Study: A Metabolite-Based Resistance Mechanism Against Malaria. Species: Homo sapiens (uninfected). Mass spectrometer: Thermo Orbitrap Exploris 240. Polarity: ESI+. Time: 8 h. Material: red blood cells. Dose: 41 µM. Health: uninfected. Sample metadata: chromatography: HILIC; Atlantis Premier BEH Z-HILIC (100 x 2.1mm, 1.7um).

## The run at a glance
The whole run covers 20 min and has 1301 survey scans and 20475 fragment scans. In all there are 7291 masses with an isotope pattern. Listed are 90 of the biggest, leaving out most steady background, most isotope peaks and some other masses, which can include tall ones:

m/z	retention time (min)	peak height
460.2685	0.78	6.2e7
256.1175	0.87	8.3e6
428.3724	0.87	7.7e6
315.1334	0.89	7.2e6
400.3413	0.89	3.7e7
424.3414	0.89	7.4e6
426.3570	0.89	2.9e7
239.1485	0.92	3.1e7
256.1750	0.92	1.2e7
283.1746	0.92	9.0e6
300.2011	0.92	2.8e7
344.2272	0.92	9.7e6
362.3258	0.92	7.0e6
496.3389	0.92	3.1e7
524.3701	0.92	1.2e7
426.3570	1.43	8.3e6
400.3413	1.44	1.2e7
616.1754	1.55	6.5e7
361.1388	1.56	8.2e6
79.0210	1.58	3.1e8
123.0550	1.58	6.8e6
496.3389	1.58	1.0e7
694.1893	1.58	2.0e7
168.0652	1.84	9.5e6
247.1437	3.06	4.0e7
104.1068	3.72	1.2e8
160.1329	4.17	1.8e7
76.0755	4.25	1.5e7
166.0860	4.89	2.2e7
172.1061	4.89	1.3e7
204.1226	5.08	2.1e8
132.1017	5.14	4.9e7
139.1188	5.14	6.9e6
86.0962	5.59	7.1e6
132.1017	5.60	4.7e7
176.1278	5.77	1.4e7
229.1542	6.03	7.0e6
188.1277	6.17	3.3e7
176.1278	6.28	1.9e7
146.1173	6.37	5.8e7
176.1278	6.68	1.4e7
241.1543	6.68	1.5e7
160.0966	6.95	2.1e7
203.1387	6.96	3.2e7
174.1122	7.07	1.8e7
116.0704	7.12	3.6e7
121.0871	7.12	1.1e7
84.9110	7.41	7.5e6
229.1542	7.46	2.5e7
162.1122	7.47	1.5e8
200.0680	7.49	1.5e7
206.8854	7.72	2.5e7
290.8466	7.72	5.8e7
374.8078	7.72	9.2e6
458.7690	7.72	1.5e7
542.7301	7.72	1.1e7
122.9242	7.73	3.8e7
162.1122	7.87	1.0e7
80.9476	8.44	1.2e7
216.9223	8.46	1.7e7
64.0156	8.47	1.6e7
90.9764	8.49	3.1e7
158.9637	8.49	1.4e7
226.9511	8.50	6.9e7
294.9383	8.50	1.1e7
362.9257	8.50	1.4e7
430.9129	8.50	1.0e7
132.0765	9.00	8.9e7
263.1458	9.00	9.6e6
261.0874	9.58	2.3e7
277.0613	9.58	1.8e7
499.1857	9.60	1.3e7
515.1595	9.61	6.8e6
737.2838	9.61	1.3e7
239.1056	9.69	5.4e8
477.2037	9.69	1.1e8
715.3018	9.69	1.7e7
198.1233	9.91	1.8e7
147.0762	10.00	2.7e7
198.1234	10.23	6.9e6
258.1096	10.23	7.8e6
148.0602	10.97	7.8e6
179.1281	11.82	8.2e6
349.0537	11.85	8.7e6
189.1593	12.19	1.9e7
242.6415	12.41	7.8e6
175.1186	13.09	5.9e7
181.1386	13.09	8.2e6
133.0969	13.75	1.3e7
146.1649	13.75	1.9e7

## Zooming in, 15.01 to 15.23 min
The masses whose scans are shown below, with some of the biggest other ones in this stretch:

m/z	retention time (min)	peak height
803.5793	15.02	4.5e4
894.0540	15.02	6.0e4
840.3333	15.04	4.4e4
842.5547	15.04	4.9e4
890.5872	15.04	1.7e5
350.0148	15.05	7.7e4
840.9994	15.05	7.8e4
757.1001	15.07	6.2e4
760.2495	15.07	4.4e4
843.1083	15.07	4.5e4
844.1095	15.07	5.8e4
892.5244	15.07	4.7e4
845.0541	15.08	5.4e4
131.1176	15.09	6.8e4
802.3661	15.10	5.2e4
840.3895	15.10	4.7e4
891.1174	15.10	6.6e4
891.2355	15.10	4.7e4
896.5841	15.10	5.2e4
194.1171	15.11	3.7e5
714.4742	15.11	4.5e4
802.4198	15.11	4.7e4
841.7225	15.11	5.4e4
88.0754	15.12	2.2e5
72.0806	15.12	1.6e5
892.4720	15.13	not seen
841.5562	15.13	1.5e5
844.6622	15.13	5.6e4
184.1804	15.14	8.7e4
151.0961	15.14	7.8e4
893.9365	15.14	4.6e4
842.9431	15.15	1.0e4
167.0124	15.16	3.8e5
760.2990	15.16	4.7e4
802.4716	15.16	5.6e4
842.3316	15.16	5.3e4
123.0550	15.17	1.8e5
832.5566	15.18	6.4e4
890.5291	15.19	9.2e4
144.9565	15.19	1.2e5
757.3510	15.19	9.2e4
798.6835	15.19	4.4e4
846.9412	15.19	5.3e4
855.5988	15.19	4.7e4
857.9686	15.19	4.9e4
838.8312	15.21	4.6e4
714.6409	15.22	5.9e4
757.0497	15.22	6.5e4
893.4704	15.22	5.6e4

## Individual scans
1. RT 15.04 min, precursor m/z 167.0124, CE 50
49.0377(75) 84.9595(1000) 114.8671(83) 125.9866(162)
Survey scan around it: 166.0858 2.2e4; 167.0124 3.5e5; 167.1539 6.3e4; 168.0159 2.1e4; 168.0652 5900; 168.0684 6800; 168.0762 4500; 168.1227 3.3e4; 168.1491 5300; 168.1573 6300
Likely inorganic or metal-containing ion. (p = 0.65)

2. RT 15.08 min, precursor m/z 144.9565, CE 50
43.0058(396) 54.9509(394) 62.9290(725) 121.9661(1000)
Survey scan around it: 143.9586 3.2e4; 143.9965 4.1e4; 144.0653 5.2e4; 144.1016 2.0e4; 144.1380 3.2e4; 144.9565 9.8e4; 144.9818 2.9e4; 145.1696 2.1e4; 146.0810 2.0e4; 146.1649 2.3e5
Likely inorganic or metal-containing ion. (p = 0.65)

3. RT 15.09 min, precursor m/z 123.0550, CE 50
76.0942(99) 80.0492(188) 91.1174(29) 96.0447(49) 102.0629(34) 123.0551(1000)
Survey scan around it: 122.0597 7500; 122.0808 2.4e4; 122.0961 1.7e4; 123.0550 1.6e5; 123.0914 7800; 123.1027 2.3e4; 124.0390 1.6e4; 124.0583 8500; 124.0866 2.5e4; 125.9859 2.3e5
[M+H]+ of C6H6N2O; a weak lead is Isonicotinamide, NC(=O)c1ccncc1 or something close to it. (p = 0.53).
Assigned peaks: 80.0492 C5H6N+ (HNCO lost); 96.0447 C5H6NO+ (HCN lost); 123.0551 C6H7N2O+ precursor

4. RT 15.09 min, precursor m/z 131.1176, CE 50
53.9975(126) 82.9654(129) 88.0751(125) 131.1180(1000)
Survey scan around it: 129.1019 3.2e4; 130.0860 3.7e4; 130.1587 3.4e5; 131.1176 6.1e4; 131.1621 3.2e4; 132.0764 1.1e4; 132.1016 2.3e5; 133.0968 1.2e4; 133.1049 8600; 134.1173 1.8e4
C6H15N2O+; most likely C6H14N2O as [M+H]+. No structure assigned.

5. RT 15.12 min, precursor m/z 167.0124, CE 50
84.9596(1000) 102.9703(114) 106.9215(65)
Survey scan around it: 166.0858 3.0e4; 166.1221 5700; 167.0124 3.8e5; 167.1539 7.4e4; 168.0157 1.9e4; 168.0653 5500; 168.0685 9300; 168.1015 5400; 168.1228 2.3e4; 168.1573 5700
Reads as calcium adduct ion (CaC5H7N2O2+). This scan alone may not settle the call. (p = 0.87)

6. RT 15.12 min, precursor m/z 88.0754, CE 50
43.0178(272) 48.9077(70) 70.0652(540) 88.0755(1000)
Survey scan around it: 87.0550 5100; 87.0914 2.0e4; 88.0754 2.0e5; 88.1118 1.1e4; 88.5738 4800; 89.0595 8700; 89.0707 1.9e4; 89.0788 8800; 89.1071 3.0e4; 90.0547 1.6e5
C4H10NO+; most likely C4H9NO as [M+H]+. No structure assigned. (p = 0.72).
Ranked candidates for C4H9NO [M+H]+: 3-aminobut-3-en-2-ol, C=C(N)C(C)O: 0.09; 2-(1-Aziridinyl)ethanol, OCCN1CC1: 0.05; (1-methylaziridin-2-yl)methanol, CN1CC1CO: 0.03; not listed: 0.83
Assigned peaks: 43.0178 C2H3O+ (C2H7N lost); 70.0652 C4H8N+ (H2O lost); 88.0755 C4H10NO+ precursor

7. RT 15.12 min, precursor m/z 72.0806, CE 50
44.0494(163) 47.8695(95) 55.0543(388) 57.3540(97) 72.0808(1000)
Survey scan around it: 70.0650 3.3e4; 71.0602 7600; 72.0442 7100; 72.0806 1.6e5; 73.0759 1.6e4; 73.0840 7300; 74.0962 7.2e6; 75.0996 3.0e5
C4H10N+; most likely C4H9N as [M+H]+. No structure assigned. (p = 0.88).
Ranked candidates: Pyrrolidine, C1CCNC1 as [M+H]+: 0.22; 1-aminobutan-2-ol, CCC(O)CN as [M+H-H2O]+: 0.03; not listed: 0.75
Assigned peaks: 44.0494 C2H6N+ (C2H4 lost); 55.0543 C4H7+ (NH3 lost); 72.0808 C4H10N+ precursor

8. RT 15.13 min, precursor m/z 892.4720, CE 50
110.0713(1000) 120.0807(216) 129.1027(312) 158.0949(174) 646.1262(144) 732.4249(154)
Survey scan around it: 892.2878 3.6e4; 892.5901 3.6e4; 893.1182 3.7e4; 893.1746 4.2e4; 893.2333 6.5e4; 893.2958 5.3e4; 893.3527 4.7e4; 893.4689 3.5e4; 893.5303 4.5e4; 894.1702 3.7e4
Unassigned.

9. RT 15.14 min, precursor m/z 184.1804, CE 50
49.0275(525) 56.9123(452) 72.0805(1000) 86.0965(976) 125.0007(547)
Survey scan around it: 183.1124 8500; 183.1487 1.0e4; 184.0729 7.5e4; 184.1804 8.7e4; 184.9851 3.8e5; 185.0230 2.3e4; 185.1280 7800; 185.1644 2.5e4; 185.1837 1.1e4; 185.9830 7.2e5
C10H22N3+; most likely C10H21N3 as [M+H]+. No structure assigned. (p = 0.78) The spectrum may be mixed.
Ranked candidates for C10H21N3 [M+H]+: N,N-diethyl-2-(propyliminomethylideneamino)ethanamine, CCCN=C=NCCN(CC)CC: 0.10; not listed: 0.90
Assigned peaks: 72.0805 C4H10N+ (C6H12N2 lost); 86.0965 C5H12N+ (C5H10N2 lost)

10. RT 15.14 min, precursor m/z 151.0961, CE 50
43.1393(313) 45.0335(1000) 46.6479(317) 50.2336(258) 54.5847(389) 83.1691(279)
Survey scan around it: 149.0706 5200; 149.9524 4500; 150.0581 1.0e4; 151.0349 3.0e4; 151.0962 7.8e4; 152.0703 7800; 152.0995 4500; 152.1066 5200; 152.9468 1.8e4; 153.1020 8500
Composition C6H15O4+; not identified further. This scan alone may not settle the call. Much of the strong signal is not assigned to this ion.

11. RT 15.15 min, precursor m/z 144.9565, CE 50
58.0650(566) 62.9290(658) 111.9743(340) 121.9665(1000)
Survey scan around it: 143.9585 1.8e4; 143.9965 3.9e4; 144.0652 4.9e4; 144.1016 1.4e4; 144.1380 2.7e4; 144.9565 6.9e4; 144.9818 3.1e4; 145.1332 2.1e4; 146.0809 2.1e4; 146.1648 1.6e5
Likely inorganic or metal-containing ion. (p = 0.65) The spectrum may be mixed.

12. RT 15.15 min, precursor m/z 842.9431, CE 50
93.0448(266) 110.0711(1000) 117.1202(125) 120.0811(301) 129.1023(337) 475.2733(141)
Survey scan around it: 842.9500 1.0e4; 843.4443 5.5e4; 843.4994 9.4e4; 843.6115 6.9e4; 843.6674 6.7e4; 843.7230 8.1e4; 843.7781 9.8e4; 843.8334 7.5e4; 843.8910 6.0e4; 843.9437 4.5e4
No confident match or formula. The spectrum may be mixed.

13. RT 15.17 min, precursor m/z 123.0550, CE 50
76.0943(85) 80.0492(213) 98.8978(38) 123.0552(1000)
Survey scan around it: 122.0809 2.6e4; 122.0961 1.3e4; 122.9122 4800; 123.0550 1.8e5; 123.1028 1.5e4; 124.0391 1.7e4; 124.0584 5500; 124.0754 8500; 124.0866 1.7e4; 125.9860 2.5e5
C6H7N2O+; most likely C6H6N2O as [M+H]+. No structure assigned. (p = 0.86).
Ranked candidates for C6H6N2O [M+H]+: Nicotinamide, NC(=O)c1cccnc1: 0.43; Isonicotinamide, NC(=O)c1ccncc1: 0.07; 4H-pyrrolo[1,2-e][1,2,5]oxadiazine, C1=NOc2cccn2C1: 0.04; not listed: 0.46
Assigned peaks: 80.0492 C5H6N+ (HNCO lost); 123.0552 C6H7N2O+ precursor

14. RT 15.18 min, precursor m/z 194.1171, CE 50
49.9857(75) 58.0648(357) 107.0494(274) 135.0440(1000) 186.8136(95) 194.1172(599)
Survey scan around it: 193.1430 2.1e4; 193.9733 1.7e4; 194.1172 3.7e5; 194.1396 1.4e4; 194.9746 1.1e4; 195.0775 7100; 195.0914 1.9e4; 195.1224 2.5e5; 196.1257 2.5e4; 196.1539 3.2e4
Losses from the precursor: C3H9N to 135.0440.

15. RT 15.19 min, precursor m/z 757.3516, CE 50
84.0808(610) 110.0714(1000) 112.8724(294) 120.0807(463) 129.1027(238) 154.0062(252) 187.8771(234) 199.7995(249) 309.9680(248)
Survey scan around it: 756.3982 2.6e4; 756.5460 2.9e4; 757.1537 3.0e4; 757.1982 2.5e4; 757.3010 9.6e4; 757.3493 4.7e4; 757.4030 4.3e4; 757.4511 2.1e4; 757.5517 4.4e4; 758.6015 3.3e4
No annotation. The spectrum may be mixed.

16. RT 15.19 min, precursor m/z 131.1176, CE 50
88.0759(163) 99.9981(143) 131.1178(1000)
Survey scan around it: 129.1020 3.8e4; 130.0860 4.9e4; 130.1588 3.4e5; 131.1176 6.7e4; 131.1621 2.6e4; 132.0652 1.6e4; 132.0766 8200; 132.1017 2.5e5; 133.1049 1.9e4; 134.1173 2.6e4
C6H15N2O+; most likely C6H14N2O as [M+H]+. No structure assigned. This scan alone may not settle the call. (p = 0.75).
Assigned peaks: 88.0759 C4H10NO+ (C2H5N lost); 131.1178 C6H15N2O+ precursor

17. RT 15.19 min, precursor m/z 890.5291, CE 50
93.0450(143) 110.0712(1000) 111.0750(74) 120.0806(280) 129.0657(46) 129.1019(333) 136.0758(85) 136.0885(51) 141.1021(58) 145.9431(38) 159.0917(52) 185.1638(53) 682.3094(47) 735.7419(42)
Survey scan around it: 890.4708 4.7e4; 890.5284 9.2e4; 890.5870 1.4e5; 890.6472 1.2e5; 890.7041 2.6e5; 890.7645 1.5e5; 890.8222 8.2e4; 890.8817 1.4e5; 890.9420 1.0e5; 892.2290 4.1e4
Best ion formula, uncertain: C46H69N10O8+. The selected precursor is its M+1 isotope peak. (p = 0.66) The spectrum may be mixed.

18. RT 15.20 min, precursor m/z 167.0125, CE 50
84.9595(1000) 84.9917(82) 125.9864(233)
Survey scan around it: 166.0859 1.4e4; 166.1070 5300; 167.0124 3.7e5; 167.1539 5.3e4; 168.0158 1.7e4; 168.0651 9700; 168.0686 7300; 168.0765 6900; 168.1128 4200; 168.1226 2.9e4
Reads as calcium adduct ion (CaC5H7N2O2+). This scan alone may not settle the call. (p = 0.87)

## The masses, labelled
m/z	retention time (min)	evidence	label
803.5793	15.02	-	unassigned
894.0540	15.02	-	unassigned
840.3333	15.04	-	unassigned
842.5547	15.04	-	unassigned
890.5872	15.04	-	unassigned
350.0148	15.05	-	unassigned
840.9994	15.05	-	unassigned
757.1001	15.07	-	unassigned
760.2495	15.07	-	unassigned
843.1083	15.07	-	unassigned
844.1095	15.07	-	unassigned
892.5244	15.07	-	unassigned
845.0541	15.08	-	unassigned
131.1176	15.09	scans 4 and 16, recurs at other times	probably C6H14N2O [M+H]+ (perhaps background, or a peak's tail)
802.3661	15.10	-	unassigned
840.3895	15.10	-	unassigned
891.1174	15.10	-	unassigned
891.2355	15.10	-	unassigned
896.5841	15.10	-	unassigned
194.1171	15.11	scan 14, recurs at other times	unassigned (perhaps background, or a peak's tail)
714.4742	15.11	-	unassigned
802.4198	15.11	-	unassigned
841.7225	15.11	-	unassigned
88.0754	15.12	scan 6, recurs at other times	probably C4H9NO [M+H]+ (perhaps background, or a peak's tail)
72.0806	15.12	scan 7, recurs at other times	probably C4H9N [M+H]+ (perhaps background, or a peak's tail)
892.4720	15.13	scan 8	unassigned
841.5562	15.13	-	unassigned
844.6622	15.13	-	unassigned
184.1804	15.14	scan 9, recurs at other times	probably C10H21N3 [M+H]+ (the spectrum may be mixed) (perhaps background, or a peak's tail)
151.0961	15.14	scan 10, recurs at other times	probably C6H15O4+ (the spectrum may be mixed) (perhaps background, or a peak's tail)
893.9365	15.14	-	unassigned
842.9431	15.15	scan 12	unassigned
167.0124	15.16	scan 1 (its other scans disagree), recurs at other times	probably an inorganic or metal-containing ion (perhaps background, or a peak's tail)
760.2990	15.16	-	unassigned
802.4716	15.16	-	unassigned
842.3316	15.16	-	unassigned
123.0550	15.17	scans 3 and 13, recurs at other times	tentatively Isonicotinamide or an isomer, C6H6N2O [M+H]+ (perhaps background, or a peak's tail)
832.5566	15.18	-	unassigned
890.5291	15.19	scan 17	perhaps an isotope peak of C46H69N10O8+
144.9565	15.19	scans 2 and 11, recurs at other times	probably an inorganic or metal-containing ion (perhaps background, or a peak's tail)
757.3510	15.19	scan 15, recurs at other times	unassigned (perhaps background, or a peak's tail)
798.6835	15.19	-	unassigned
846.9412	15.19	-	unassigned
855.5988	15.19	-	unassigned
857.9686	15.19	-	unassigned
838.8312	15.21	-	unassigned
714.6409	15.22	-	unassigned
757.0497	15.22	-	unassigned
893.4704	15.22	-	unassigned